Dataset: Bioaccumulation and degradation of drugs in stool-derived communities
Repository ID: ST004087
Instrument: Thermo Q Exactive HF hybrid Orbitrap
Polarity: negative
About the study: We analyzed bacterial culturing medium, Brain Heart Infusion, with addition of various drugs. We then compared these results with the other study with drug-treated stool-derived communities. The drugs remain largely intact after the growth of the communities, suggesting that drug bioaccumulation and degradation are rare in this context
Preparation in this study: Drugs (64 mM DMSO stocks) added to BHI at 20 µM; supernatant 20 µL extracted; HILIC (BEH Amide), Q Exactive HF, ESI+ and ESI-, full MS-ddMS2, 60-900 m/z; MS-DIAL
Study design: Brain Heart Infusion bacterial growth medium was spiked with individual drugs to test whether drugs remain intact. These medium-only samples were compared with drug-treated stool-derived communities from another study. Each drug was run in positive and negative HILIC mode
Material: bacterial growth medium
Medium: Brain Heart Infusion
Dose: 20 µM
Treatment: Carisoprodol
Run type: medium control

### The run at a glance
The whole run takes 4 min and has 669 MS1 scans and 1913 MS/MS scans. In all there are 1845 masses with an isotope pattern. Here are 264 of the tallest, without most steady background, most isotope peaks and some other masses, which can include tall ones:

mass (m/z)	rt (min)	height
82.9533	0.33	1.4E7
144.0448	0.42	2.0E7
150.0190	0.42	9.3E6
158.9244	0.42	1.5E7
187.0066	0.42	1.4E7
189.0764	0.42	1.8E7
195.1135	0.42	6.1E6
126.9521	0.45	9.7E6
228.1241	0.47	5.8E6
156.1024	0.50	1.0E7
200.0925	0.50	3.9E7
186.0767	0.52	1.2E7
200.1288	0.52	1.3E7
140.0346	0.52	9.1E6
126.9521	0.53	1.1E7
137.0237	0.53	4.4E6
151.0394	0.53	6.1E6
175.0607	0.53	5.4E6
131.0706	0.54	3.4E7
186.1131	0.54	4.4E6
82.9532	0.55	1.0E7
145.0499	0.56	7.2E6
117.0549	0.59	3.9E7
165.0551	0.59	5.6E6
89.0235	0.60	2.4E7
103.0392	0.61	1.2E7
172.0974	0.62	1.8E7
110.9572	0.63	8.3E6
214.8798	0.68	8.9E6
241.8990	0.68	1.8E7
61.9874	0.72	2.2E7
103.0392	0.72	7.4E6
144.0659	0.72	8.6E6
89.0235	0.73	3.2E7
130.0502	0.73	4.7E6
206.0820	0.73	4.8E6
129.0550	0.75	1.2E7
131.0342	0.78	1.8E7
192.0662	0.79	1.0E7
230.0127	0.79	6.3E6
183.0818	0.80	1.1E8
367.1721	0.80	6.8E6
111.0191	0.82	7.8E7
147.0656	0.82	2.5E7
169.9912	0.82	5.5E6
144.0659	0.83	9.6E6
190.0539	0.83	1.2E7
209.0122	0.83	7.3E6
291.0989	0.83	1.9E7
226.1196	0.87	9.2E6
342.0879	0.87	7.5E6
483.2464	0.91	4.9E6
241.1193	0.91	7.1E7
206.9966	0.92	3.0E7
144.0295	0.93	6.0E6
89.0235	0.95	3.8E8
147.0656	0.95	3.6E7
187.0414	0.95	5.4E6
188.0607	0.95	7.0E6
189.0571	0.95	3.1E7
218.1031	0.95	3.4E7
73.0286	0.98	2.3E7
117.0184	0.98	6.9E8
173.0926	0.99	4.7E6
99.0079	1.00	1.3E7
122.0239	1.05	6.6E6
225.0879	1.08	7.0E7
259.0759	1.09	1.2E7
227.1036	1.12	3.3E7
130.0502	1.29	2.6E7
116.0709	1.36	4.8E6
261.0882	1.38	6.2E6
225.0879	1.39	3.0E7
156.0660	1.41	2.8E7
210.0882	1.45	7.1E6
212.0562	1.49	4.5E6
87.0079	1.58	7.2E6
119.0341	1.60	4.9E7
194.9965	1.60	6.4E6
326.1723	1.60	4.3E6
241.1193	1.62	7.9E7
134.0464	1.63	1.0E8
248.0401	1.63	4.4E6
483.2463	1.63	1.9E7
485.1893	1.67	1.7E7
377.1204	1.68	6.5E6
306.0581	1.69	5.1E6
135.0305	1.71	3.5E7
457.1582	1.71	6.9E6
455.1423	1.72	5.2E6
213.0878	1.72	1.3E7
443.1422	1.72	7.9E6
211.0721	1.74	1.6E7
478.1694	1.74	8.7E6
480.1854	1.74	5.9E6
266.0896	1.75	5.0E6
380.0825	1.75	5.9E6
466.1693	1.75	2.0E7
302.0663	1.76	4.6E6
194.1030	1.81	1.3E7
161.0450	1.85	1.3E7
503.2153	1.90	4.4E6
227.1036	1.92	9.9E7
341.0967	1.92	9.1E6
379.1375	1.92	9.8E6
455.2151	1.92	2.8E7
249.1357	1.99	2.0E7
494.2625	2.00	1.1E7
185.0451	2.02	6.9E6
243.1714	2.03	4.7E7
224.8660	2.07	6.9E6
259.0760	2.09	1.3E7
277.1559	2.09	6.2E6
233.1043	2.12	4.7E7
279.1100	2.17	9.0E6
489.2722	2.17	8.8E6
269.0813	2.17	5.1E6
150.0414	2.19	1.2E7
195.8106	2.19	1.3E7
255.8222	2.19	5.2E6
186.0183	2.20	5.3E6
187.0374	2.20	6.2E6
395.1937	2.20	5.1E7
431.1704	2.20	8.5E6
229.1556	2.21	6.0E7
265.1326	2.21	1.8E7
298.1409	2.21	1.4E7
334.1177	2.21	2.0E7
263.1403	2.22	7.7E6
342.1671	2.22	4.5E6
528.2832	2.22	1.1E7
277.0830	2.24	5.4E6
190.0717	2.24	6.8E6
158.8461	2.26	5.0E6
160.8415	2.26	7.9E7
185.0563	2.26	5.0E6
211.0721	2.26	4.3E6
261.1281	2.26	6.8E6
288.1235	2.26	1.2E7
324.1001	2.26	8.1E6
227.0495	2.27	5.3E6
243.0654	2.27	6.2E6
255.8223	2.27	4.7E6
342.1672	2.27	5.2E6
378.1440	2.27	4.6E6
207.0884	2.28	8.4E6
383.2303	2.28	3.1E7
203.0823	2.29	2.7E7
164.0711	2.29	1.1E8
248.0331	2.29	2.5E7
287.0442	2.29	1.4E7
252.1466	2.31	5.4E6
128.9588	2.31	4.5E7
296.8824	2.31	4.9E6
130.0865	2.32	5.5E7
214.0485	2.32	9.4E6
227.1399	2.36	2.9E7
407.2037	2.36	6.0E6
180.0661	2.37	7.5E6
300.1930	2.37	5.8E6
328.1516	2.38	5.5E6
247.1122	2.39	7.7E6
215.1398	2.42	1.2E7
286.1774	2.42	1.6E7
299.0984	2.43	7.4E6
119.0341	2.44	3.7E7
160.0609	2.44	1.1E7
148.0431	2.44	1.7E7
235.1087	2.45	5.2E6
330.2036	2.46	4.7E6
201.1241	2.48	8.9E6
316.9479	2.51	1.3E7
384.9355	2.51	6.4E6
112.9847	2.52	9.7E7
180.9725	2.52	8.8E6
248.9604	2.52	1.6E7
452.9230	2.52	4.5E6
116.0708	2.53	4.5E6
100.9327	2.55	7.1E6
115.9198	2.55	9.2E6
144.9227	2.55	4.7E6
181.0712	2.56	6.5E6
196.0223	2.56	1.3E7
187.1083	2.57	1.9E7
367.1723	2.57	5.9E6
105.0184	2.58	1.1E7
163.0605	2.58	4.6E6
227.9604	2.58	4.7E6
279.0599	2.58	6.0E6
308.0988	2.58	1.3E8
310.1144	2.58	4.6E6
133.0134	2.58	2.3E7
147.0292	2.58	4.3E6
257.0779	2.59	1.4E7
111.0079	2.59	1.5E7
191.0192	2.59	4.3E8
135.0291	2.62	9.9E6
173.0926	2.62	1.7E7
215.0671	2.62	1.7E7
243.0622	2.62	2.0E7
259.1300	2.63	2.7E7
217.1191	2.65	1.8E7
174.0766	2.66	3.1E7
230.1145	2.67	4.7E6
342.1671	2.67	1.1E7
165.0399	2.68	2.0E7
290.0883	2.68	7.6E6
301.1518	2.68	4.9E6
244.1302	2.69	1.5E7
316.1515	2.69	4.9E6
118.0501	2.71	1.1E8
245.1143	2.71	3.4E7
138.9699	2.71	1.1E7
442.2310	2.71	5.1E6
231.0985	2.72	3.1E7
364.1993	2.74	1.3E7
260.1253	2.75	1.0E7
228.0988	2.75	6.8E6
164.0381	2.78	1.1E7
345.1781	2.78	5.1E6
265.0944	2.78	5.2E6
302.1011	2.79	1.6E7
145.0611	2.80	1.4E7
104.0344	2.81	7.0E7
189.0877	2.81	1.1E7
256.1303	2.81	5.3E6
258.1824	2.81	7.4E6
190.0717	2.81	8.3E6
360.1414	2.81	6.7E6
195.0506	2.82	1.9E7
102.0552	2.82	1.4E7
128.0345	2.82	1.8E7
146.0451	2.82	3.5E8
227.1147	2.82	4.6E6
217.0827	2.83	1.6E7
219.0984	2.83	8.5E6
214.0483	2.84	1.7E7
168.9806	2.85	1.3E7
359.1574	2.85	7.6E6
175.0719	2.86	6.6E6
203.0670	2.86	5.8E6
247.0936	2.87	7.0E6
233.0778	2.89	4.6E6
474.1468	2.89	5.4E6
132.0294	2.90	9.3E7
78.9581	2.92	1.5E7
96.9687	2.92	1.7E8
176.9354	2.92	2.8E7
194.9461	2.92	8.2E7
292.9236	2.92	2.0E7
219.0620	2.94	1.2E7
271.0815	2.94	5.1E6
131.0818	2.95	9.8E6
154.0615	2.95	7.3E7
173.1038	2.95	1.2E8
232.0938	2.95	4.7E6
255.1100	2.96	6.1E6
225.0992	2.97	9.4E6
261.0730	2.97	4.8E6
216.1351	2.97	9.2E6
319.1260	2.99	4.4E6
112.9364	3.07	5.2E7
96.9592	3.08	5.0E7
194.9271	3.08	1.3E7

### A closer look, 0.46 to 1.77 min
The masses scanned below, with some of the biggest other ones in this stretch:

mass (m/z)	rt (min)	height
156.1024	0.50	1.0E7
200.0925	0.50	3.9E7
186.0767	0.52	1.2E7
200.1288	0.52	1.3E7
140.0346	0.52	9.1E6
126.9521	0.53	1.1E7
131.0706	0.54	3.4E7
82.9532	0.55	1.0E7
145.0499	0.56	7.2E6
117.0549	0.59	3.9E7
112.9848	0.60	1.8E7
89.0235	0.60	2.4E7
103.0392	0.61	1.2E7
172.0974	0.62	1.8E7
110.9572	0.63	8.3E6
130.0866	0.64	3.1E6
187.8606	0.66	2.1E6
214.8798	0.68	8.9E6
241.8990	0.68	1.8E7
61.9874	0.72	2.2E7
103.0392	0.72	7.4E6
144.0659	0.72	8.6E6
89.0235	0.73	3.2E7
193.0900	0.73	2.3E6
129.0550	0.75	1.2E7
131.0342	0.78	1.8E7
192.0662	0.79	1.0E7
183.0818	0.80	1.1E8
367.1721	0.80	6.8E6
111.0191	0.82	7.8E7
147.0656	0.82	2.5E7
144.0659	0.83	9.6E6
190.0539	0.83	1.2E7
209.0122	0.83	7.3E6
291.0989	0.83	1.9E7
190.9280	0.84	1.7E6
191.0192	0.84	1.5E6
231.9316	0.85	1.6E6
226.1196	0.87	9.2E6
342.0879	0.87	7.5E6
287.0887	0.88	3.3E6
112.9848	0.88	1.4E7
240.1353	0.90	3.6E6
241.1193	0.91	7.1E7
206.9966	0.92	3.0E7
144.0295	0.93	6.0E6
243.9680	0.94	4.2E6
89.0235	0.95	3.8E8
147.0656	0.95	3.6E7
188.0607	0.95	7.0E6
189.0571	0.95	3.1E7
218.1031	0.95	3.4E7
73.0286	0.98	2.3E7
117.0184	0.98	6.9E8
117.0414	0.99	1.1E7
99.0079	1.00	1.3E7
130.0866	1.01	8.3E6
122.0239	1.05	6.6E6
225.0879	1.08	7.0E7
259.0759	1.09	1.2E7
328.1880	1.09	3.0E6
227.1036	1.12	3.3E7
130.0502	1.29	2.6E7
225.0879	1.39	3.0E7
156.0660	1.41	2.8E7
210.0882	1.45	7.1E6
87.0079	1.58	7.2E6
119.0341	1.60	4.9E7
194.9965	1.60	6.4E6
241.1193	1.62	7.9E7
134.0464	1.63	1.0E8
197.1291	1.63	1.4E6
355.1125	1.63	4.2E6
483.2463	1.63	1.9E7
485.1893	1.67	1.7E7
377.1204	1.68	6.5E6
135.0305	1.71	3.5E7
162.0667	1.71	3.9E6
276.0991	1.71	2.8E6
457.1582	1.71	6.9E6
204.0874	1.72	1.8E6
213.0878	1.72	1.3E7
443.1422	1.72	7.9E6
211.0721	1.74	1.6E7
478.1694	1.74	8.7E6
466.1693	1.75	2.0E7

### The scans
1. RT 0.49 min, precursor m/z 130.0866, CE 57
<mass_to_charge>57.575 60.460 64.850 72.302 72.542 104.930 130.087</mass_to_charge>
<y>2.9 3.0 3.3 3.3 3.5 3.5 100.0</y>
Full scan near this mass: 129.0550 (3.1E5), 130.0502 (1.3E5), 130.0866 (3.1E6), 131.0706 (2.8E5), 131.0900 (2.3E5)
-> Best ion formula, uncertain: C6H12NO2-. This scan alone may not settle the call.

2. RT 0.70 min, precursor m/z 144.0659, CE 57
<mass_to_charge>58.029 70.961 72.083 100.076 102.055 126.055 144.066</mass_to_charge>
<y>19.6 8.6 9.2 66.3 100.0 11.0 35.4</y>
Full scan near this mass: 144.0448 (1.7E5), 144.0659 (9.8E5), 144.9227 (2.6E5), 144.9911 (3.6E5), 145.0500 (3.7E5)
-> Fragment formulas: 126.055 C6H8NO2-, 102.055 C4H8NO2-, 100.076 C5H10NO-, 58.029 C2H4NO-. [M-H]- of C6H11NO3, probably 4-acetamidobutanoate, CC(=O)NCCCC(=O)O.
Structure candidates for C6H11NO3 [M-H]-, most likely first: 4-acetamidobutanoate, CC(=O)NCCCC(=O)O (0.88); something else (0.12)

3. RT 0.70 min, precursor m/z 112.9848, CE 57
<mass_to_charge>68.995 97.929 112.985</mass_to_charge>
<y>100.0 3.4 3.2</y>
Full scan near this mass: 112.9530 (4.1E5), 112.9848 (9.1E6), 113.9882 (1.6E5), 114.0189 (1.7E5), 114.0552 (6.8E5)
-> [M-H]- of C2HF3O2, probably Trifluoroacetic acid, O=C(O)C(F)(F)F. Class: Carboxylic acids and derivatives.
Structure candidates for C2HF3O2 [M-H]-, most likely first: Trifluoroacetic acid, O=C(O)C(F)(F)F (0.82); something else (0.18)

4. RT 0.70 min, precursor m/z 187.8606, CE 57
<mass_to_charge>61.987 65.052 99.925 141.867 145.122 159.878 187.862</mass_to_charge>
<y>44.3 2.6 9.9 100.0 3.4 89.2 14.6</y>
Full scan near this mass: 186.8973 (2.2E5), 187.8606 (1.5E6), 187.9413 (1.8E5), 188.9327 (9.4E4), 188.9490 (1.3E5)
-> Likely inorganic or metal-containing ion.

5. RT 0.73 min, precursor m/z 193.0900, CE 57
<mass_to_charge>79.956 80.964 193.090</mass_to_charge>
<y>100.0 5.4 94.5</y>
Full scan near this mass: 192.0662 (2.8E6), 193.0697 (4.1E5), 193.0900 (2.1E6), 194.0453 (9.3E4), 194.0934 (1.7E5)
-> Likely formula C8H18O3S ([M-H]-, ion C8H17O3S-). Class: Organic sulfonic acids and derivatives.

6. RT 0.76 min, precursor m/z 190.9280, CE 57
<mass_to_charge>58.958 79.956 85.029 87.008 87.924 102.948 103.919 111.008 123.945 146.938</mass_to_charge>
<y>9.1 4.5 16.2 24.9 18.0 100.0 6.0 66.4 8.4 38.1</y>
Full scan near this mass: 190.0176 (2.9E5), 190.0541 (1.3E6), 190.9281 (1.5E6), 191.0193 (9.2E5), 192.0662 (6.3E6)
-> Likely inorganic or metal-containing ion.

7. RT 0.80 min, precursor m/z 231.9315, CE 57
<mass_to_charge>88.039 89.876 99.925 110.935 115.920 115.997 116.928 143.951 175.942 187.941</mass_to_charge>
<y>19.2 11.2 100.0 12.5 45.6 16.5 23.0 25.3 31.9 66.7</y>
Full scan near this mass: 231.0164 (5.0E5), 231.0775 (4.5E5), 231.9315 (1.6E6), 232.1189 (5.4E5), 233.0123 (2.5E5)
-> Likely inorganic or metal-containing ion.

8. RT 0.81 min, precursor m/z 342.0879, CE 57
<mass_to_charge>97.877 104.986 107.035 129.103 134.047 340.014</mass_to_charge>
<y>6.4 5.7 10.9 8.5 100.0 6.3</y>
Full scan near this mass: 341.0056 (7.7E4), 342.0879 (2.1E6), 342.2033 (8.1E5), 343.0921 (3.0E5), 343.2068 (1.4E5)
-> [M+HCOO]- of C11H15N5O3S, probably 5'-methylthioadenosine, CSCC1OC(n2cnc3c(N)ncnc32)C(O)C1O.
Structure candidates for C11H15N5O3S [M+HCOO]-, most likely first: 5'-methylthioadenosine, CSCC1OC(n2cnc3c(N)ncnc32)C(O)C1O (0.82); something else (0.18)

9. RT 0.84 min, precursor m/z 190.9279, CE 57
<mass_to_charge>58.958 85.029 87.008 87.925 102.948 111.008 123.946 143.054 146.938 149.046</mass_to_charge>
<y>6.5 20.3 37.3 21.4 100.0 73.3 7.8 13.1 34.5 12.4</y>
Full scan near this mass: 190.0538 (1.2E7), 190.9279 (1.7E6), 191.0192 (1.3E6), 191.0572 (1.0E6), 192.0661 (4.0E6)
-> Likely inorganic or metal-containing ion. The spectrum may be mixed.

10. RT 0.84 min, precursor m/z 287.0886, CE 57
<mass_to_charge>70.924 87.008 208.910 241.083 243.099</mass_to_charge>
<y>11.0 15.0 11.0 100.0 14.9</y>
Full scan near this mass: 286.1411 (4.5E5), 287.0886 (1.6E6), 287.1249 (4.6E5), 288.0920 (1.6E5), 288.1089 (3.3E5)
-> Best ion formula, uncertain: C9H20O8P-.

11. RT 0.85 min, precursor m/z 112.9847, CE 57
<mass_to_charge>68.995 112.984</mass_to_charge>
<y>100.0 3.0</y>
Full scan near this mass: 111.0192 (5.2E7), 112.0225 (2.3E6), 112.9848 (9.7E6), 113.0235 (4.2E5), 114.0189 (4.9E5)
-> [M-H]- of C2HF3O2, probably Trifluoroacetic acid, O=C(O)C(F)(F)F. This scan alone may not settle the call.
Structure candidates for C2HF3O2 [M-H]-, most likely first: Trifluoroacetic acid, O=C(O)C(F)(F)F (0.77); something else (0.23)

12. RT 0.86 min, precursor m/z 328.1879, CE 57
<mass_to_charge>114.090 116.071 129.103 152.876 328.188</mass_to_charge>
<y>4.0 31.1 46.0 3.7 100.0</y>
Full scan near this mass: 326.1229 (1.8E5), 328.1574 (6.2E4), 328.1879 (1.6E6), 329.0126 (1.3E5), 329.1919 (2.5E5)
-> Best ion formula, uncertain: C15H26N3O5-.

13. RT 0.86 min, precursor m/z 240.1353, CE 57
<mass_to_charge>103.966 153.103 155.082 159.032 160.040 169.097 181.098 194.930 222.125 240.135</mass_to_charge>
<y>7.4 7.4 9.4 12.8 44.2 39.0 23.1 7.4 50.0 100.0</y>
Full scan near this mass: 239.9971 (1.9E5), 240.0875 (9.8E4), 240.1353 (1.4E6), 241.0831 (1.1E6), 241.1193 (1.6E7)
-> [M-H]- of C11H19N3O3; a weak lead is CC(C)CC1NC(=O)C(CCC(N)=O)NC1=O or something close to it.

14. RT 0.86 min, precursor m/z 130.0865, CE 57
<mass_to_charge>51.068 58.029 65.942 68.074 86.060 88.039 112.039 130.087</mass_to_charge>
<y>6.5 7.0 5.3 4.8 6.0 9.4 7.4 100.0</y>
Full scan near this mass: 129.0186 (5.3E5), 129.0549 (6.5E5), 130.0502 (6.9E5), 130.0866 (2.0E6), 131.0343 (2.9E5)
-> Fragments: 88.039 C3H6NO2-, 86.060 C4H8NO-, 58.029 C2H4NO-. Best ion formula, uncertain: C6H12NO2-.

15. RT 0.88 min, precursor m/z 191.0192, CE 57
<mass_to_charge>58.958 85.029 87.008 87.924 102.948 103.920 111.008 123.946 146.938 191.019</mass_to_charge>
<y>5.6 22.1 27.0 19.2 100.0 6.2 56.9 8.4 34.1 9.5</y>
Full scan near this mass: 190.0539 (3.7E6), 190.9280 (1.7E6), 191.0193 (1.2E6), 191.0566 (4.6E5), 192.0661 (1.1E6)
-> Ion formula C6H7O7-; adduct and structure open. Much of the strong signal is not assigned to this ion. The spectrum may be mixed.

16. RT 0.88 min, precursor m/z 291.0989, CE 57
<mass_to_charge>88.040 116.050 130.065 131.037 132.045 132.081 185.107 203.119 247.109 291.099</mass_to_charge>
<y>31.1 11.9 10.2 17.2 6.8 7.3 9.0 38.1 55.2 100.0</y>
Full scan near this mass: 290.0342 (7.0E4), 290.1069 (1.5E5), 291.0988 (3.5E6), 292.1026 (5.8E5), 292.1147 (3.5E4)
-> Best ion formula, uncertain: C14H15N2O5-.

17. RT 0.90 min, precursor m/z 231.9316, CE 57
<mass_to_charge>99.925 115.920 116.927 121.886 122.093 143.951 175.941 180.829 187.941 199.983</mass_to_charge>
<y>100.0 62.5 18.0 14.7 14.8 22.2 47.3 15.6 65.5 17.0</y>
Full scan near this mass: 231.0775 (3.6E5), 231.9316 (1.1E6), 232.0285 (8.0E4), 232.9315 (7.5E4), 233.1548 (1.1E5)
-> Likely inorganic or metal-containing ion.

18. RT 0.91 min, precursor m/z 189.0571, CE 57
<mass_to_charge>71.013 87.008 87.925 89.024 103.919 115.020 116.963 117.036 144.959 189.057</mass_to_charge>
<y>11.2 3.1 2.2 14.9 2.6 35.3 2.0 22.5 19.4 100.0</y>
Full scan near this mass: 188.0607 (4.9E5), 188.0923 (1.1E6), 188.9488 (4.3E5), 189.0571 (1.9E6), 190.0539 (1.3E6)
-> Unknown.

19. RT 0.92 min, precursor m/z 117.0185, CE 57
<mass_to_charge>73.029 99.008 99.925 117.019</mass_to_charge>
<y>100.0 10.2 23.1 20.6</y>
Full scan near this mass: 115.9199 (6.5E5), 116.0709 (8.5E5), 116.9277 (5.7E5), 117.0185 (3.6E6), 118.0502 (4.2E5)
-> Assigned product ions: 99.008 C4H3O3-, 73.029 C3H5O2-. [M-H]- of C4H6O4, probably Succinic acid, O=C(O)CCC(=O)O.
Structure candidates for C4H6O4 [M-H]-, most likely first: Succinic acid, O=C(O)CCC(=O)O (0.75); something else (0.25)

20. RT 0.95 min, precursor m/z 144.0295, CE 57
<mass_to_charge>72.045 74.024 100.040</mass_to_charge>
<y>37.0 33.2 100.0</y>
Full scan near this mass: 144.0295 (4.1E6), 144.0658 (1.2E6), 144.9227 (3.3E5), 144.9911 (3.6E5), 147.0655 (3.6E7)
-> Assigned product ions: 100.040 C4H6NO2-, 74.024 C2H4NO2-, 72.045 C3H6NO-. Likely formula C5H7NO4 ([M-H]-, ion C5H6NO4-).
Structure candidates for C5H7NO4 [M-H]-, most likely first: 2-(2-oxopropanoylamino)acetic acid, CC(=O)C(=O)NCC(=O)O (0.18); 2-(oxaldehydoylamino)propanoic acid, CC(NC(=O)C=O)C(=O)O (0.04); something else (0.78)

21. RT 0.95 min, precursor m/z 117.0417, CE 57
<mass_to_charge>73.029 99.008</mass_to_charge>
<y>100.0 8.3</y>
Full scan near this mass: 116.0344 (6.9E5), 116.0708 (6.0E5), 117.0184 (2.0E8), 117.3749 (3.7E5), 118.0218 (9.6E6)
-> Best ion formula, uncertain: C2H5N4O2-. This scan alone may not settle the call. The spectrum may be mixed.
Structure candidates for C2H6N4O2 [M-H]-, most likely first: Biurea, NC(=O)NNC(N)=O (0.18); something else (0.82)

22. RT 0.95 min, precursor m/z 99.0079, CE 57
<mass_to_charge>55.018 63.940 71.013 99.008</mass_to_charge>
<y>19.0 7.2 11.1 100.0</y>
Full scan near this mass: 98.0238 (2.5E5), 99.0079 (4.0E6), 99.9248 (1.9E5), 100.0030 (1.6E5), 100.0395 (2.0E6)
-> Comes out with scan 19, whose fragments include this mass, so it may be a piece broken off in the ion source. Going by this scan only: Peaks explained: 71.013 C3H3O2-, 55.018 C3H3O-. Best ion formula, uncertain: C4H3O3-.
Structure candidates for C4H4O3 [M-H]-, most likely first: Succinic anhydride, O=C1CCC(=O)O1 (0.41); something else (0.59)

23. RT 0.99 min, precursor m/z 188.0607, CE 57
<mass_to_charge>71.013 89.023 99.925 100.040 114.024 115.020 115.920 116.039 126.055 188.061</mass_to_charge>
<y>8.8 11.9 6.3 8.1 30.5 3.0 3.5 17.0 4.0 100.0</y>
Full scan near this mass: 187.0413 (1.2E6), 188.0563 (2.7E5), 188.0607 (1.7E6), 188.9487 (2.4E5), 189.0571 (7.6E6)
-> No confident match or formula.

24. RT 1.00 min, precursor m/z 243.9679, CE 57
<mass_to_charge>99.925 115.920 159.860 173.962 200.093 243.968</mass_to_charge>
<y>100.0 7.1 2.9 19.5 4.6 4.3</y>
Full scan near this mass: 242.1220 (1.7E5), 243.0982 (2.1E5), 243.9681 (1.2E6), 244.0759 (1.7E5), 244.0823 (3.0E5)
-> Likely inorganic or metal-containing ion.

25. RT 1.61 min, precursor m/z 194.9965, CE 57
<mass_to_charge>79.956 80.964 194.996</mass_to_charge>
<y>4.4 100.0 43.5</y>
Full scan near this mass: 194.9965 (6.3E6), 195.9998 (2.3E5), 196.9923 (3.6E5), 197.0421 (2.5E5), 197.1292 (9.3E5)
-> Likely formula C5H8O6S ([M-H]-, ion C5H7O6S-).
Structure candidates for C5H8O6S [M-H]-, most likely first: O=C(O)C(=O)CCCS(=O)(=O)O (in silico) (0.07); 2-oxo-4-sulfopentanoic acid, CC(CC(=O)C(=O)O)S(=O)(=O)O (0.05); COC(=O)C(=O)CCS(=O)(=O)O (in silico) (0.03); something else (0.85)

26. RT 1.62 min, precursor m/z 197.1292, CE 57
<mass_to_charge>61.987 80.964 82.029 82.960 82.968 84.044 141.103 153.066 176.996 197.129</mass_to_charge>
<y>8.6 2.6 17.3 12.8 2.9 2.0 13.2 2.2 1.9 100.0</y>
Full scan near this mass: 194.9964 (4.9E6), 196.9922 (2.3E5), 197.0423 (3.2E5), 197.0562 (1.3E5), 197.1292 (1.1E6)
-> Ion formula C10H17N2O2-; adduct and structure open.

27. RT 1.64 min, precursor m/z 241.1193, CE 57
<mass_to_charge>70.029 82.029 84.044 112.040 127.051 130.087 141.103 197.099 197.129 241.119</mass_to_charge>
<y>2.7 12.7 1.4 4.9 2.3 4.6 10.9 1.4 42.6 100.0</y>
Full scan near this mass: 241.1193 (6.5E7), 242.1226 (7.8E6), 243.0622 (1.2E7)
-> Likely formula C11H18N2O4 ([M-H]-, ion C11H17N2O4-). Class: Carboxylic acids and derivatives.
Structure candidates for C11H18N2O4 [M-H]-, most likely first: Pyroglutamylleucine, CC(C)CC(NC(=O)C1CCC(=O)N1)C(=O)O (0.41); PyroglutamylIsoleucine, CCC(C)C(NC(=O)C1CCC(=O)N1)C(=O)O (0.28); 2-[(5-oxopyrrolidine-2-carbonyl)amino]hexanoic acid, CCCCC(NC(=O)C1CCC(=O)N1)C(=O)O (0.05); something else (0.26)

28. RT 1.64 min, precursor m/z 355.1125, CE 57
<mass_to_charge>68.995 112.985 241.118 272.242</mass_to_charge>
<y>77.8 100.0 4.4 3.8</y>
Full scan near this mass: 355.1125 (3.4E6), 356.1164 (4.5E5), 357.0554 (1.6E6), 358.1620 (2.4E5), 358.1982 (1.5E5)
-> Elutes with scan 27, and together they fit one molecule, C11H18N2O4, as [M-H]- there and [M+CF3COO]- here. So this ion is probably C13H18F3N2O6-.

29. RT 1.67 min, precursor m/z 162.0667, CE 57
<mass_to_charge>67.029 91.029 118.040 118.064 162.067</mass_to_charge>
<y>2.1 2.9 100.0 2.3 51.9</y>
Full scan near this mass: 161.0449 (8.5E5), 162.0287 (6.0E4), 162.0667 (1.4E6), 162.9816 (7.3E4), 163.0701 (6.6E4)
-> Best ion formula, uncertain: C8H8N3O-.

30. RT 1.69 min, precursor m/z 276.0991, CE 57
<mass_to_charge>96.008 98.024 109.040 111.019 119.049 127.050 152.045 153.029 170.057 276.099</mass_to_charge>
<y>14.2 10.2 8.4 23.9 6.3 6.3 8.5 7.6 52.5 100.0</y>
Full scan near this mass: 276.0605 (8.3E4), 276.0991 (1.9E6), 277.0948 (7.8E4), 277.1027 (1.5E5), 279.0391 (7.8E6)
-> Likely formula C13H15N3O4 ([M-H]-, ion C13H14N3O4-).
Structure candidates for C13H15N3O4 [M-H]-, most likely first: NC(=O)CC1NC(=O)C(Cc2ccc(O)cc2)NC1=O (in silico) (0.18); O=C1CNC(=O)C(Cc2ccc(O)cc2)NC(=O)CN1 (in silico) (0.03); something else (0.79)

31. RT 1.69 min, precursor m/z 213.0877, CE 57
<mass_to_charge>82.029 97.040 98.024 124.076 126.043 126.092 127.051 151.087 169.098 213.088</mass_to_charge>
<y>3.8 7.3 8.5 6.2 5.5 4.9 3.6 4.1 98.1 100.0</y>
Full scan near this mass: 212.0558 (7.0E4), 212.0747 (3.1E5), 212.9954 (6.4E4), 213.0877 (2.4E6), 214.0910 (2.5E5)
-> Ion formula C9H13N2O4-; adduct and structure open.

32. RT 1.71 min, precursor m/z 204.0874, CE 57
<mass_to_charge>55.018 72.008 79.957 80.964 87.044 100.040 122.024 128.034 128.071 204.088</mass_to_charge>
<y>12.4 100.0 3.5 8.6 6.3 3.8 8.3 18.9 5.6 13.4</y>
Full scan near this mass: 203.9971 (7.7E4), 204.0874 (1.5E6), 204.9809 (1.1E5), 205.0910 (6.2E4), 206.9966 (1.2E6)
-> Assigned ions: 128.071 C6H10NO2-, 128.034 C5H6NO3-, 122.024 C6H4NO2-, 87.044 C4H7O2-, 72.008 C2H2NO2-, 55.018 C3H3O-. Likely formula C8H15NO5 ([M-H]-, ion C8H14NO5-). Class: Carboxylic acids and derivatives.
Structure candidates for C8H15NO5 [M-H]-, most likely first: COC(=O)C(C)NC(C(=O)O)C(C)O (in silico) (0.19); 3-hydroxy-2-(2-methoxypropanoylamino)butanoic acid, COC(C)C(=O)NC(C(=O)O)C(C)O (0.06); CC1(C)OCC(C(O)C(N)C(=O)O)O1 (0.03); something else (0.72)

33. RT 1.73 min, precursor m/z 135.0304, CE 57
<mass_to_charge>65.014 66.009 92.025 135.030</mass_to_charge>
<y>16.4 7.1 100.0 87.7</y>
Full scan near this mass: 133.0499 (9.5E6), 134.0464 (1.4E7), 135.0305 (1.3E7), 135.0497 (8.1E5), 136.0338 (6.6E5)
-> Assigned ions: 92.025 C4H2N3-, 65.014 C3HN2-. Ion formula C5H3N4O-; adduct and structure open. Class: Imidazopyrimidines.

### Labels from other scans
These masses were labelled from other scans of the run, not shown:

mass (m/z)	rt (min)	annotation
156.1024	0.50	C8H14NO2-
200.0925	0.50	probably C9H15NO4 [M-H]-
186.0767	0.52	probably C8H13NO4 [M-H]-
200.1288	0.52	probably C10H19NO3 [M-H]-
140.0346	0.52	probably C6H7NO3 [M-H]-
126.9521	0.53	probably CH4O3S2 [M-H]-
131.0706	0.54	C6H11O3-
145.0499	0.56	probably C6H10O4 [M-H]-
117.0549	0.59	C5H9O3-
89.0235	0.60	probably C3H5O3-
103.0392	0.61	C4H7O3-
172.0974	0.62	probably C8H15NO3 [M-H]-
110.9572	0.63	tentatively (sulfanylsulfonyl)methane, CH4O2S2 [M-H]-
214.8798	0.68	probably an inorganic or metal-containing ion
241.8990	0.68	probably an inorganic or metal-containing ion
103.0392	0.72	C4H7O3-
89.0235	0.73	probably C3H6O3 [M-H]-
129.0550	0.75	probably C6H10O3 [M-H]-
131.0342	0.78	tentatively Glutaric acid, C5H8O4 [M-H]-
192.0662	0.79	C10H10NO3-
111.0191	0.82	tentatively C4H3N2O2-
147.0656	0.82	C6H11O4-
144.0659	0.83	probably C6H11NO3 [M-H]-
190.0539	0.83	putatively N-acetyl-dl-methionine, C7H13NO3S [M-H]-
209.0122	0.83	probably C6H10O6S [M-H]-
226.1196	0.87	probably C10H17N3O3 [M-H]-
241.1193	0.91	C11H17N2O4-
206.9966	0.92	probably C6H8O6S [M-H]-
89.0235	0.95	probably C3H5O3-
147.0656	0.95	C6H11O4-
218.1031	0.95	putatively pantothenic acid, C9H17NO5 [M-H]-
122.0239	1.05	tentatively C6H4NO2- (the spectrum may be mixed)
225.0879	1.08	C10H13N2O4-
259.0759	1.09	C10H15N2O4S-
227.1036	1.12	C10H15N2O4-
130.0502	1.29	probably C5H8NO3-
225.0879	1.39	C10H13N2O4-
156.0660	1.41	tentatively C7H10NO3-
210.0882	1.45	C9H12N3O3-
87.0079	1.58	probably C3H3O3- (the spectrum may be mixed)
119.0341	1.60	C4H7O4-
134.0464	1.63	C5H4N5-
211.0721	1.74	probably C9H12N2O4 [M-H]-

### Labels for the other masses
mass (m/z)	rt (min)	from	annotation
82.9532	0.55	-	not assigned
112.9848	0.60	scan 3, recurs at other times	likely Trifluoroacetic acid, C2HF3O2 [M-H]-, usually a lab contaminant (perhaps background, or a peak's tail)
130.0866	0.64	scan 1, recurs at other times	tentatively C6H12NO2- (perhaps background, or a peak's tail)
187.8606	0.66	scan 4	probably an inorganic or metal-containing ion
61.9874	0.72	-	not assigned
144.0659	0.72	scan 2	likely 4-acetamidobutanoate, C6H11NO3 [M-H]-
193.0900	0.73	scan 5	probably C8H18O3S [M-H]-
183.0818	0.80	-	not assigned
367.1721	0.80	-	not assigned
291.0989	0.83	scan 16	tentatively C14H15N2O5-
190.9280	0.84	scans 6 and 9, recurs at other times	probably an inorganic or metal-containing ion (perhaps background, or a peak's tail)
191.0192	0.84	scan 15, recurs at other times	probably C6H7O7- (the spectrum may be mixed) (perhaps background, or a peak's tail)
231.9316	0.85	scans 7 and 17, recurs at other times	probably an inorganic or metal-containing ion (perhaps background, or a peak's tail)
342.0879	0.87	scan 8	likely 5'-methylthioadenosine, C11H15N5O3S [M+HCOO]-
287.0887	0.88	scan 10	tentatively C9H20O8P-
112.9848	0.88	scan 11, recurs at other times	likely Trifluoroacetic acid, C2HF3O2 [M-H]-, usually a lab contaminant (perhaps background, or a peak's tail)
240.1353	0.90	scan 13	tentatively CC(C)CC1NC(=O)C(CCC(N)=O)NC1=O or an isomer, C11H19N3O3 [M-H]-
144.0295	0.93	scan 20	probably C5H7NO4 [M-H]-
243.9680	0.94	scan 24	probably an inorganic or metal-containing ion
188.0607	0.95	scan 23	not assigned
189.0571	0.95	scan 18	not assigned
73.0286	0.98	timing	probably an in-source fragment of the molecule that gives 117.0184 (likely Succinic acid)
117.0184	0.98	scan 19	likely Succinic acid, C4H6O4 [M-H]-
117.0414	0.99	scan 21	tentatively C2H5N4O2- (the spectrum may be mixed)
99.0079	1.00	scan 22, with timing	C4H3O3-, probably an in-source fragment of the molecule that gives 117.0184 (likely Succinic acid)
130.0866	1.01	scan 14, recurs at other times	tentatively C6H12NO2- (perhaps background, or a peak's tail)
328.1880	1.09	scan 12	tentatively C15H26N3O5-
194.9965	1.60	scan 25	probably C5H8O6S [M-H]-
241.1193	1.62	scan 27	probably C11H18N2O4 [M-H]-
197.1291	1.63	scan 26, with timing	C10H17N2O2-, probably an in-source fragment of the molecule that gives 241.1193 (C11H18N2O4)
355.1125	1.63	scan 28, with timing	probably [M+CF3COO]- of the molecule that gives 241.1193 (C11H18N2O4)
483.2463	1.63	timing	probably [2M-H]- of the molecule that gives 241.1193 (C11H18N2O4)
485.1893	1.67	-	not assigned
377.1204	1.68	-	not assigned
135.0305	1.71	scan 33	C5H3N4O-
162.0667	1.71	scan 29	tentatively C8H8N3O-
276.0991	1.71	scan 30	probably C13H15N3O4 [M-H]-
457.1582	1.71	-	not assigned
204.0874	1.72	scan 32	probably C8H15NO5 [M-H]-
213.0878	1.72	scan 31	C9H13N2O4-
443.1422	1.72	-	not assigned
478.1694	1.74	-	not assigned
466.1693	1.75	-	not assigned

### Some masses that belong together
- At 0.98 min, 3 masses probably come from one molecule, likely Succinic acid (C4H6O4): 117.0184 [M-H]-, 73.0286 fragment and 99.0079 fragment.
- At 1.62 min, 4 masses probably come from one molecule, C11H18N2O4: 241.1193 [M-H]-, 355.1125 [M+CF3COO]-, 483.2463 [2M-H]- and 197.1291 fragment.